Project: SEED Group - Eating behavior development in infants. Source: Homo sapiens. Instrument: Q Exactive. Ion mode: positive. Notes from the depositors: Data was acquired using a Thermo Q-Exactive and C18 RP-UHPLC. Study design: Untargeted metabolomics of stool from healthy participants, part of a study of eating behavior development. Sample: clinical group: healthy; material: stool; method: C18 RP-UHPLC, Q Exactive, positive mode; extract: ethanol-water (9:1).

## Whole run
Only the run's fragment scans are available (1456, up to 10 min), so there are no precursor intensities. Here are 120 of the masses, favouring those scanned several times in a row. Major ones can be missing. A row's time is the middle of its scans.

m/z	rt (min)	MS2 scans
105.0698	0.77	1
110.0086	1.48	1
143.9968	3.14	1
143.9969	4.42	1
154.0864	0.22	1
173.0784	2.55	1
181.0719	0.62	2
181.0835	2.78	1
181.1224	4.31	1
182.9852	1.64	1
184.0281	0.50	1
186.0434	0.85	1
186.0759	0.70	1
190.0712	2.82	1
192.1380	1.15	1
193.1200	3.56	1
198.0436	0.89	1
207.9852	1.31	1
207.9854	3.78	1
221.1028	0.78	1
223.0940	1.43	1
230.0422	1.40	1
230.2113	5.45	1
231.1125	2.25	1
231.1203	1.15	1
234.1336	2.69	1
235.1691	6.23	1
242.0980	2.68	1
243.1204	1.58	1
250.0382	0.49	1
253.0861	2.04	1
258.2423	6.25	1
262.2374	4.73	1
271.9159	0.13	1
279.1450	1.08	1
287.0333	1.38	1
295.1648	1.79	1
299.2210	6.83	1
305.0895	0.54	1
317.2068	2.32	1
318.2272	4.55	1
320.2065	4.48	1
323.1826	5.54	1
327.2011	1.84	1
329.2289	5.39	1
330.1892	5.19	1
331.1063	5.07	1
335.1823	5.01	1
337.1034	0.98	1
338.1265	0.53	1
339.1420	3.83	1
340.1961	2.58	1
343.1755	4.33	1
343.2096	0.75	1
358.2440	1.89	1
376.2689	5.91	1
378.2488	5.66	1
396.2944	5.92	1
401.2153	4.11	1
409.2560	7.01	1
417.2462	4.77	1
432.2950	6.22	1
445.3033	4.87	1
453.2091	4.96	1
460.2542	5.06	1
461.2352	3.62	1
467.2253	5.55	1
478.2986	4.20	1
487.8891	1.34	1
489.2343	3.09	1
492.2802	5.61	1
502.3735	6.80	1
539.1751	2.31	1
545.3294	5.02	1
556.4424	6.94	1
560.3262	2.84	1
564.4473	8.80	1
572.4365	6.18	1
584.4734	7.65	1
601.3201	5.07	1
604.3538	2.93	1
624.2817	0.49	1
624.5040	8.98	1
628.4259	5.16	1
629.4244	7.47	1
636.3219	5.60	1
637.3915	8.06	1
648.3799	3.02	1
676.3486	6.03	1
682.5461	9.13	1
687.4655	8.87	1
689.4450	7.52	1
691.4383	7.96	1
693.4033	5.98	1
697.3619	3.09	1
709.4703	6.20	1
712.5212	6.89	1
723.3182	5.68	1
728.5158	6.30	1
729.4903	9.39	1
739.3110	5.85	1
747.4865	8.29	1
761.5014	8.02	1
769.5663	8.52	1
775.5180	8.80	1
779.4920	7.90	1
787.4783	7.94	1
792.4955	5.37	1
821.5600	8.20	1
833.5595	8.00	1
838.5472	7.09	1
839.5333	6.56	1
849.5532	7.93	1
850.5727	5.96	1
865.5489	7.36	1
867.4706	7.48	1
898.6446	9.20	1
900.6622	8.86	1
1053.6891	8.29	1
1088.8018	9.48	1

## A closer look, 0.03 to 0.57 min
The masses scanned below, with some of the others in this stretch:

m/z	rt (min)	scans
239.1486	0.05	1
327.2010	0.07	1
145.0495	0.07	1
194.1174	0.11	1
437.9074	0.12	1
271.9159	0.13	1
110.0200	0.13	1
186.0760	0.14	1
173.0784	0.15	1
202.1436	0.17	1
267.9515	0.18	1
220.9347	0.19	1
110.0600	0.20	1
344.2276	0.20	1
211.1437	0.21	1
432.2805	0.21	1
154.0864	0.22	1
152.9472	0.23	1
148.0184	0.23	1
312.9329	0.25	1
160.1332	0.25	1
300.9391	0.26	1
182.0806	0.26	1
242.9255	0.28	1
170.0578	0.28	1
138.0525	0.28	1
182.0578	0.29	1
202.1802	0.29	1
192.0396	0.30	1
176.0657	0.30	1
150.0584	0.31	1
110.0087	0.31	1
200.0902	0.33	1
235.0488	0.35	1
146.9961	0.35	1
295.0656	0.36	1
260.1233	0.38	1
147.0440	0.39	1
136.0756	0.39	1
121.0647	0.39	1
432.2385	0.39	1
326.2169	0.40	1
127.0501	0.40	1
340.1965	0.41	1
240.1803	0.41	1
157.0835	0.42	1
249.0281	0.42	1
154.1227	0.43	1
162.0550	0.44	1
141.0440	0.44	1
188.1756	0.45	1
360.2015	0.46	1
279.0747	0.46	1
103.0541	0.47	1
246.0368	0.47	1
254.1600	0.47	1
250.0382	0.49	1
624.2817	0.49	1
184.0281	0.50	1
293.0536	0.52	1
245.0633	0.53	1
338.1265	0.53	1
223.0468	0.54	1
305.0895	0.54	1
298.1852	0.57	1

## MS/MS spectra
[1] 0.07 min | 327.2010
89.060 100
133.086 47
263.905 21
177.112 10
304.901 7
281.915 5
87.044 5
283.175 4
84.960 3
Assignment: C14H30O8, seen as [M+H]+; assigned to heptaethylene glycol, OCCOCCOCCOCCOCCOCCOCCO. Confidence 0.96. Class: Organooxygen compounds.
Candidates for C14H30O8 [M+H]+, with the chance of each: 0.96 heptaethylene glycol, OCCOCCOCCOCCOCCOCCOCCO | 0.04 none of these
Annotated peaks: 87.044 C4H7O2+ | 89.060 C4H9O2+ | 177.112 C8H17O4+

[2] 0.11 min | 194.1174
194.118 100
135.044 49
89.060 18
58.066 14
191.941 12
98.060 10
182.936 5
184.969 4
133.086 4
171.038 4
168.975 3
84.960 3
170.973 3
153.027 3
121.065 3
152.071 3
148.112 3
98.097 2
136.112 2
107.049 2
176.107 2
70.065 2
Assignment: Composition C11H16NO2+; not identified further. Confidence 0.99.
Candidates for C11H16NO2 [M]+, with the chance of each: 0.27 (4-carboxyphenyl)methyl-trimethylazanium, C[N+](C)(C)Cc1ccc(C(=O)O)cc1 | 0.73 none of these
Annotated peaks: 58.066 C3H8N+ | 98.060 C5H8NO+ (loss of C6H8O) | 98.097 C6H12N+ (loss of C5H4O2) | 107.049 C7H7O+ (loss of C4H9NO) | 121.065 C8H9O+ (loss of C3H7NO) | 135.044 C8H7O2+ (loss of C3H9N) | 136.112 C9H14N+ (loss of C2H2O2) | 148.112 C10H14N+ (loss of CH2O2) | 152.071 C8H10NO2+ (loss of C3H6) | 176.107 C11H14NO+ (loss of H2O) | 194.118 C11H16NO2+ precursor

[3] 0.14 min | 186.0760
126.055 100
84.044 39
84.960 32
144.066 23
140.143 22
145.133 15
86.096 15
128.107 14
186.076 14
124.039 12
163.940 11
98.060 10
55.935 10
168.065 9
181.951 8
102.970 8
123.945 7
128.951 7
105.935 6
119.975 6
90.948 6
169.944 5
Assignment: Composition C8H12NO4+; not identified further. Confidence 1.00.
Candidates for C8H13NO5 [M+H-H2O]+, with the chance of each: 0.17 CC(=O)NC1C2OCC(O2)C(O)C1O | 0.83 none of these
Annotated peaks: 84.044 C4H6NO+ | 86.096 C5H12N+ (loss of C3O4) | 98.060 C5H8NO+ (loss of C3H4O3) | 124.039 C6H6NO2+ (loss of C2H6O2) | 126.055 C6H8NO2+ (loss of C2H4O2) | 144.066 C6H10NO3+ (loss of C2H2O) | 168.065 C8H10NO3+ (loss of H2O) | 186.076 C8H12NO4+ precursor

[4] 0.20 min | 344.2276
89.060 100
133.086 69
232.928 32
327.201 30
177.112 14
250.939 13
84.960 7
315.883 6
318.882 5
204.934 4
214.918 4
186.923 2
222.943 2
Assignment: C14H30O8, seen as [M+NH4]+; assigned to heptaethylene glycol, OCCOCCOCCOCCOCCOCCOCCO. Confidence 0.92. Class: Organooxygen compounds.
Candidates for C14H30O8 [M+NH4]+, with the chance of each: 0.92 heptaethylene glycol, OCCOCCOCCOCCOCCOCCOCCO | 0.08 none of these
Annotated peaks: 89.060 C4H9O2+ | 177.112 C8H17O4+ | 327.201 C14H31O8+ (loss of NH3)

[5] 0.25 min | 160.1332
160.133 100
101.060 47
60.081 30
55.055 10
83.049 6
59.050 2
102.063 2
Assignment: Composition C8H18NO2+; not identified further. Confidence 1.00.
Annotated peaks: 55.055 C4H7+ | 60.081 C3H10N+ | 83.049 C5H7O+ | 101.060 C5H9O2+ (loss of C3H9N) | 160.133 C8H18NO2+ precursor

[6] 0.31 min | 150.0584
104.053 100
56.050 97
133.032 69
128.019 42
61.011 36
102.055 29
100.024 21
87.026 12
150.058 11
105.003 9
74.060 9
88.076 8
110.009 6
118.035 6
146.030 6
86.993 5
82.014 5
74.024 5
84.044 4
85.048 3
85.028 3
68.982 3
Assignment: C5H11NO2S, seen as [M+H]+. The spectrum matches Methionine, NC(CCSC)C(=O)O (MSI level 2).
Annotated peaks: 56.050 C3H6N+ (loss of C2H6O2S) | 61.011 C2H5S+ (loss of C3H7NO2) | 74.024 C2H4NO2+ (loss of C3H8S) | 74.060 C3H8NO+ (loss of C2H4OS) | 84.044 C4H6NO+ | 85.028 C4H5O2+ | 87.026 C4H7S+ (loss of CH5NO2) | 102.055 C4H8NO2+ (loss of CH4S) | 104.053 C4H10NS+ (loss of CH2O2) | 133.032 C5H9O2S+ (loss of NH3) | 150.058 C5H12NO2S+ precursor

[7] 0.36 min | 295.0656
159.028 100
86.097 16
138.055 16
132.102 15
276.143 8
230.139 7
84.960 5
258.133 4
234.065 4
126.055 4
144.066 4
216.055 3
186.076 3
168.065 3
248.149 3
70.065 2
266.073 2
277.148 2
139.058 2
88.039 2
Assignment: Low-mass fragments fit 138.055 C7H8NO2+, 86.097 C5H12N+.

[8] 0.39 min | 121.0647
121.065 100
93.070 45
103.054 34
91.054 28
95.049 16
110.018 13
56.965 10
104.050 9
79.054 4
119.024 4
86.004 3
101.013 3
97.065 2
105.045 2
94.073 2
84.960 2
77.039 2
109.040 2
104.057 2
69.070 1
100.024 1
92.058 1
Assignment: Composition C8H9O+; not identified further. Confidence 1.00.
Annotated peaks: 79.054 C6H7+ (loss of C2H2O) | 91.054 C7H7+ (loss of CH2O) | 93.070 C7H9+ (loss of CO) | 95.049 C6H7O+ (loss of C2H2) | 103.054 C8H7+ (loss of H2O) | 121.065 C8H9O+ precursor

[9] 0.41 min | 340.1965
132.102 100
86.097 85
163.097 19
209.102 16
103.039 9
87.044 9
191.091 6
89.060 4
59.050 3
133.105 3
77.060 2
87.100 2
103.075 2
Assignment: Ion formula probably C14H30NO8+. Confidence 0.66.
Annotated peaks: 86.097 C5H12N+ | 87.044 C4H7O2+ | 103.039 C4H7O3+ | 132.102 C6H14NO2+ | 163.097 C7H15O4+ | 191.091 C8H15O5+ | 209.102 C8H17O6+

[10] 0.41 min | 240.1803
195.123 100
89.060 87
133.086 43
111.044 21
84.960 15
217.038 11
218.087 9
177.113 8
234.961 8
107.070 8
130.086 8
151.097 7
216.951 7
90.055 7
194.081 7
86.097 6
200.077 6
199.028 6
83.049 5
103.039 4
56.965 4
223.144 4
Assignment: Tentatively 3,6,9,12-Tetraoxatetradecan-1-ol, CCOCCOCCOCCOCCO (C10H22O5, [M+NH4]+). Confidence 0.69. Class: Organooxygen compounds.
Candidates for C10H22O5 [M+NH4]+, with the chance of each: 0.69 3,6,9,12-Tetraoxatetradecan-1-ol, CCOCCOCCOCCOCCO | 0.31 none of these
Annotated peaks: 83.049 C5H7O+ | 89.060 C4H9O2+ | 103.039 C4H7O3+ | 107.070 C4H11O3+ | 111.044 C6H7O2+ | 151.097 C6H15O4+ (loss of C4H11NO) | 177.113 C8H17O4+ | 195.123 C8H19O5+ (loss of C2H7N)

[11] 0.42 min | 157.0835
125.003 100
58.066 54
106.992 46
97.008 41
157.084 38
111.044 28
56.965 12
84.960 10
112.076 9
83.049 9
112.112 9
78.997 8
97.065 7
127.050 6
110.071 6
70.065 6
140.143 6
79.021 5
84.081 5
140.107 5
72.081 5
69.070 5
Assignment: Ion formula probably C6H14NaO3+. This scan alone may not settle the call. Much of the strong signal is not assigned to this ion.

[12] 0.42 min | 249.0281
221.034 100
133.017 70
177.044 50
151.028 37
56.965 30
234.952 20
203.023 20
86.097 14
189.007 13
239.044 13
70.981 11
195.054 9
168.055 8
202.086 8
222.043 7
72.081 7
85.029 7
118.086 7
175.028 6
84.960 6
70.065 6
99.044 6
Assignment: Probably not a sample metabolite as such: calcium adduct ion, CaC7H13O7+. Confidence 0.90.

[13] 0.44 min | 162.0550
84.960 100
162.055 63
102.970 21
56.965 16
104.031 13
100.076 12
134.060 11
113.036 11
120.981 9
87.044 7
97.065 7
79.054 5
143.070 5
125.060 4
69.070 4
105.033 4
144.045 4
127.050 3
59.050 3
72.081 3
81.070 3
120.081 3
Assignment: C9H8NO2+; most likely C9H7NO2 as [M+H]+. No structure assigned. Much of the strong signal is not assigned to this ion.

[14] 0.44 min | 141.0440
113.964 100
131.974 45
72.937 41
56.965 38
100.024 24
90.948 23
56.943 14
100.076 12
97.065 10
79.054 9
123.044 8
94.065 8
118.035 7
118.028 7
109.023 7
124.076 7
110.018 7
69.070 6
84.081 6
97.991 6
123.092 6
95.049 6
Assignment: Low-mass fragments fit 95.049 C6H7O+.

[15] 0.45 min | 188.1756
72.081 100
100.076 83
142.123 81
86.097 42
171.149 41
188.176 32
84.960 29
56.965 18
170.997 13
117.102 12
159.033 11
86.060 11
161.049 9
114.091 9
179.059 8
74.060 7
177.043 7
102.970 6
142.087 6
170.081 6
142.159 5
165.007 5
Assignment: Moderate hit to N1-Acetylspermidine, CC(=O)NCCCNCCCCN; C9H21N3O as [M+H]+. The formula is firmer than the structure. (Organic acids and derivatives / Carboximidic acids and derivatives).
Annotated peaks: 72.081 C4H10N+ | 86.097 C5H12N+ | 100.076 C5H10NO+ (loss of C4H12N2) | 114.091 C6H12NO+ (loss of C3H10N2) | 117.102 C5H13N2O+ (loss of C4H9N) | 142.123 C8H16NO+ (loss of CH6N2) | 171.149 C9H19N2O+ (loss of NH3) | 188.176 C9H22N3O+ precursor

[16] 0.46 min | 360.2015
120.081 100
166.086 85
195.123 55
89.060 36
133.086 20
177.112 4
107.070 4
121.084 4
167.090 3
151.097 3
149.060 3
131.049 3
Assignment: The ion is best explained as C17H30NO7+.
Annotated peaks: 89.060 C4H9O2+ | 166.086 C9H12NO2+ | 177.112 C8H17O4+ | 195.123 C8H19O5+

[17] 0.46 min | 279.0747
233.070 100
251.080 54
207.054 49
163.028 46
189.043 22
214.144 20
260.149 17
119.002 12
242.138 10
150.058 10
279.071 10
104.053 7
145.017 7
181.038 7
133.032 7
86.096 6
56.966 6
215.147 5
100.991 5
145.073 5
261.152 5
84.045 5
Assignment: Precursor loses CO to 251.080, CH2O2 to 233.070. Low-mass fragments fit 86.096 C5H12N+.

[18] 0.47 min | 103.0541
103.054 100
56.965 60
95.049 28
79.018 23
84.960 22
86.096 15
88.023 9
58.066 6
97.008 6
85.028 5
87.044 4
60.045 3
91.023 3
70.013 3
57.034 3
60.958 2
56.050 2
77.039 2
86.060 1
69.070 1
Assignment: Unassigned.

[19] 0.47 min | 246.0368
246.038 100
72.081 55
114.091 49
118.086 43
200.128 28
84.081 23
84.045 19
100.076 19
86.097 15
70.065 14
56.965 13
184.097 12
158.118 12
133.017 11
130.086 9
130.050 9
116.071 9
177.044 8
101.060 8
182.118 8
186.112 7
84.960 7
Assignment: Composition C10H9NNaO5+; not identified further. This ion alone may not settle the call. Much of the strong signal is not assigned to this ion.

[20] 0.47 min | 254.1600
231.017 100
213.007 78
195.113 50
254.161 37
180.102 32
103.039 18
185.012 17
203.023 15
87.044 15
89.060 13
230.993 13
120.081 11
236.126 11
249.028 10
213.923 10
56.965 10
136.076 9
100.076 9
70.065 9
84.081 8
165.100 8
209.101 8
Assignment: Ion formula probably C10H24NO6+. This scan alone may not settle the call.

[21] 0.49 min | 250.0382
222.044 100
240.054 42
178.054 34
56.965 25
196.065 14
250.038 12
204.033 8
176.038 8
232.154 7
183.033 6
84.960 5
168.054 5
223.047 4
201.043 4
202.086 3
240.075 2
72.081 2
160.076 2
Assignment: Probably not a sample metabolite as such: calcium adduct ion, CaC10H12NO4+. Confidence 0.94.

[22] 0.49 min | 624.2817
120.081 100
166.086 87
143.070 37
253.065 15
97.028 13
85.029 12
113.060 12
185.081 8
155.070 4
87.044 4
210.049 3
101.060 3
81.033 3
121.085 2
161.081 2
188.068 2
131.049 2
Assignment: Low-mass fragments fit 143.070 C7H11O3+, 120.081 C8H10N+, 113.060 C6H9O2+, 97.028 C5H5O2+, 85.029 C4H5O2+. Tentative formulas, best first: C34H42NO10+, score 0.16.

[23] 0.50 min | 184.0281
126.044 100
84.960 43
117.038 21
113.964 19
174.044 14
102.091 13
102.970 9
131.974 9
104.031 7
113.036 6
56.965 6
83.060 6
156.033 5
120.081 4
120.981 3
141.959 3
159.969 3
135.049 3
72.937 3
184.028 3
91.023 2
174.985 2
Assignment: Reads as inorganic or metal-containing ion. This scan alone may not settle the call. Confidence 0.78.

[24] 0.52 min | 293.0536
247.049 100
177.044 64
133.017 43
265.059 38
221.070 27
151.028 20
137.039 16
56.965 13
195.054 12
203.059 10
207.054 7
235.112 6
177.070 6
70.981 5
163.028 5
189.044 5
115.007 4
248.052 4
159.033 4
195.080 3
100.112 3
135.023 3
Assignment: Probably not a sample metabolite as such: calcium adduct ion, CaC9H17O8+. Confidence 0.74.

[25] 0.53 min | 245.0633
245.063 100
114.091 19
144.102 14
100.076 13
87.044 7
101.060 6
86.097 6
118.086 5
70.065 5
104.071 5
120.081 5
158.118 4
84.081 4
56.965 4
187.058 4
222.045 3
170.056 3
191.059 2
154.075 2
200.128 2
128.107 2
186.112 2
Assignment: Ion formula probably C9H10N4NaO3+. This ion alone may not settle the call.

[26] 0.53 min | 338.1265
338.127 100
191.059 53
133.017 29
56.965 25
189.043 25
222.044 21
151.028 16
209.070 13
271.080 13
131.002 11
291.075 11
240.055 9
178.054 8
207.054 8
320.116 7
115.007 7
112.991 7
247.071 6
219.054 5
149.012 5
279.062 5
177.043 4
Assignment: Precursor loses H2O to 320.116.

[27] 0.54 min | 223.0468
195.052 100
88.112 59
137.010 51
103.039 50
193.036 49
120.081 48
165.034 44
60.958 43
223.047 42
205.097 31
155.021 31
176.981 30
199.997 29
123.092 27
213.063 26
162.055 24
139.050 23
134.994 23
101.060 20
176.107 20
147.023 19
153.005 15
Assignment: Precursor loses CO to 195.052, CH2O to 193.036. Low-mass fragments fit 139.050 C6H7N2O2+, 103.039 C4H7O3+, 101.060 C5H9O2+.

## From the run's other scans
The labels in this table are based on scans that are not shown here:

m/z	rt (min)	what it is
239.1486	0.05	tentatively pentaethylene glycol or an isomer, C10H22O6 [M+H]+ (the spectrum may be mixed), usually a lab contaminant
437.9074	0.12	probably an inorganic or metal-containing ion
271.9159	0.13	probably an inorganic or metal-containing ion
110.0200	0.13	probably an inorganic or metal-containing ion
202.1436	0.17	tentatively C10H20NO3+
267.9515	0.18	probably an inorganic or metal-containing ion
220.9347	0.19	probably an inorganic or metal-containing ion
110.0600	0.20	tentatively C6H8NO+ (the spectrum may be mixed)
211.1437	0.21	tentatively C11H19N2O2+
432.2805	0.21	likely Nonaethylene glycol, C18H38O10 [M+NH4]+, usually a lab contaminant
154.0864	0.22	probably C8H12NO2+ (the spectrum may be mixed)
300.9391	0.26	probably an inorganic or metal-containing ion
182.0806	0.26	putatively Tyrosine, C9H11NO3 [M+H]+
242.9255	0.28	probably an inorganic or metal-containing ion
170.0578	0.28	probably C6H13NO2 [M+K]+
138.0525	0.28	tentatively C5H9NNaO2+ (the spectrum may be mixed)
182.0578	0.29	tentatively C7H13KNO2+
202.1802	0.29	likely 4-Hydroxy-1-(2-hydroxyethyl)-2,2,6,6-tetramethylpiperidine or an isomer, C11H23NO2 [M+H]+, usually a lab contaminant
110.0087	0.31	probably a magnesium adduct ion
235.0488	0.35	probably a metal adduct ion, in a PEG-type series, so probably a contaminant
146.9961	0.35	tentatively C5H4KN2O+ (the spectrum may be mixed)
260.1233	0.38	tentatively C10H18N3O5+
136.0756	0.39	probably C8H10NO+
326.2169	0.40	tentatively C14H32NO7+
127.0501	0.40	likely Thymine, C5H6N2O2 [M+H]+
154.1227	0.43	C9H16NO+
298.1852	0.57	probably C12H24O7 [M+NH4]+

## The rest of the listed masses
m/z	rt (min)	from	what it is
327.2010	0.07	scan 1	heptaethylene glycol, C14H30O8 [M+H]+, usually a lab contaminant
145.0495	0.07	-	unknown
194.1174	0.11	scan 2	C11H16NO2+
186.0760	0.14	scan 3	C8H12NO4+
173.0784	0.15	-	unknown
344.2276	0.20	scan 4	heptaethylene glycol, C14H30O8 [M+NH4]+, usually a lab contaminant
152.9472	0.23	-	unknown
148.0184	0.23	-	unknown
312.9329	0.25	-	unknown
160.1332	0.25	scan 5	C8H18NO2+
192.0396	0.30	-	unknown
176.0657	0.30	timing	probably [M+2Na-H]+ of the molecule that gives 170.0578 (C6H13NO2)
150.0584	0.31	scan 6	putatively Methionine, C5H11NO2S [M+H]+
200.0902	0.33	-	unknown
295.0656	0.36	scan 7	unknown
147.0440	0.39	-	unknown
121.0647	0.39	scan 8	C8H9O+
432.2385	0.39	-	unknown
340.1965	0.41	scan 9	tentatively C14H30NO8+
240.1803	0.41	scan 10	tentatively 3,6,9,12-Tetraoxatetradecan-1-ol, C10H22O5 [M+NH4]+, usually a lab contaminant
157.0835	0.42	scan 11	tentatively C6H14NaO3+ (the spectrum may be mixed)
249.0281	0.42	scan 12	probably a calcium adduct ion
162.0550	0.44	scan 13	probably C9H7NO2 [M+H]+ (the spectrum may be mixed)
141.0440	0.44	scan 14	unknown
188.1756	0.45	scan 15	tentatively N1-Acetylspermidine or an isomer, C9H21N3O [M+H]+
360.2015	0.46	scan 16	C17H30NO7+
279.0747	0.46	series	likely a PEG-type polymer or detergent, in a series with steps of C2H4O
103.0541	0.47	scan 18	unknown
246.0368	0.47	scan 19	probably C10H9NNaO5+ (the spectrum may be mixed)
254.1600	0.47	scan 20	tentatively C10H24NO6+
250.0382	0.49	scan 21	probably a calcium adduct ion
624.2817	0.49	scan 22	unknown
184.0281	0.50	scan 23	probably an inorganic or metal-containing ion
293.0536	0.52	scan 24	probably a calcium adduct ion
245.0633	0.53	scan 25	tentatively C9H10N4NaO3+
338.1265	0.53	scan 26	unknown
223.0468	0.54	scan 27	unknown
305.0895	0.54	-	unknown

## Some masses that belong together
- At 0.28 min, 2 masses probably come from one molecule, C6H13NO2: 170.0578 [M+K]+ and 176.0657 [M+2Na-H]+.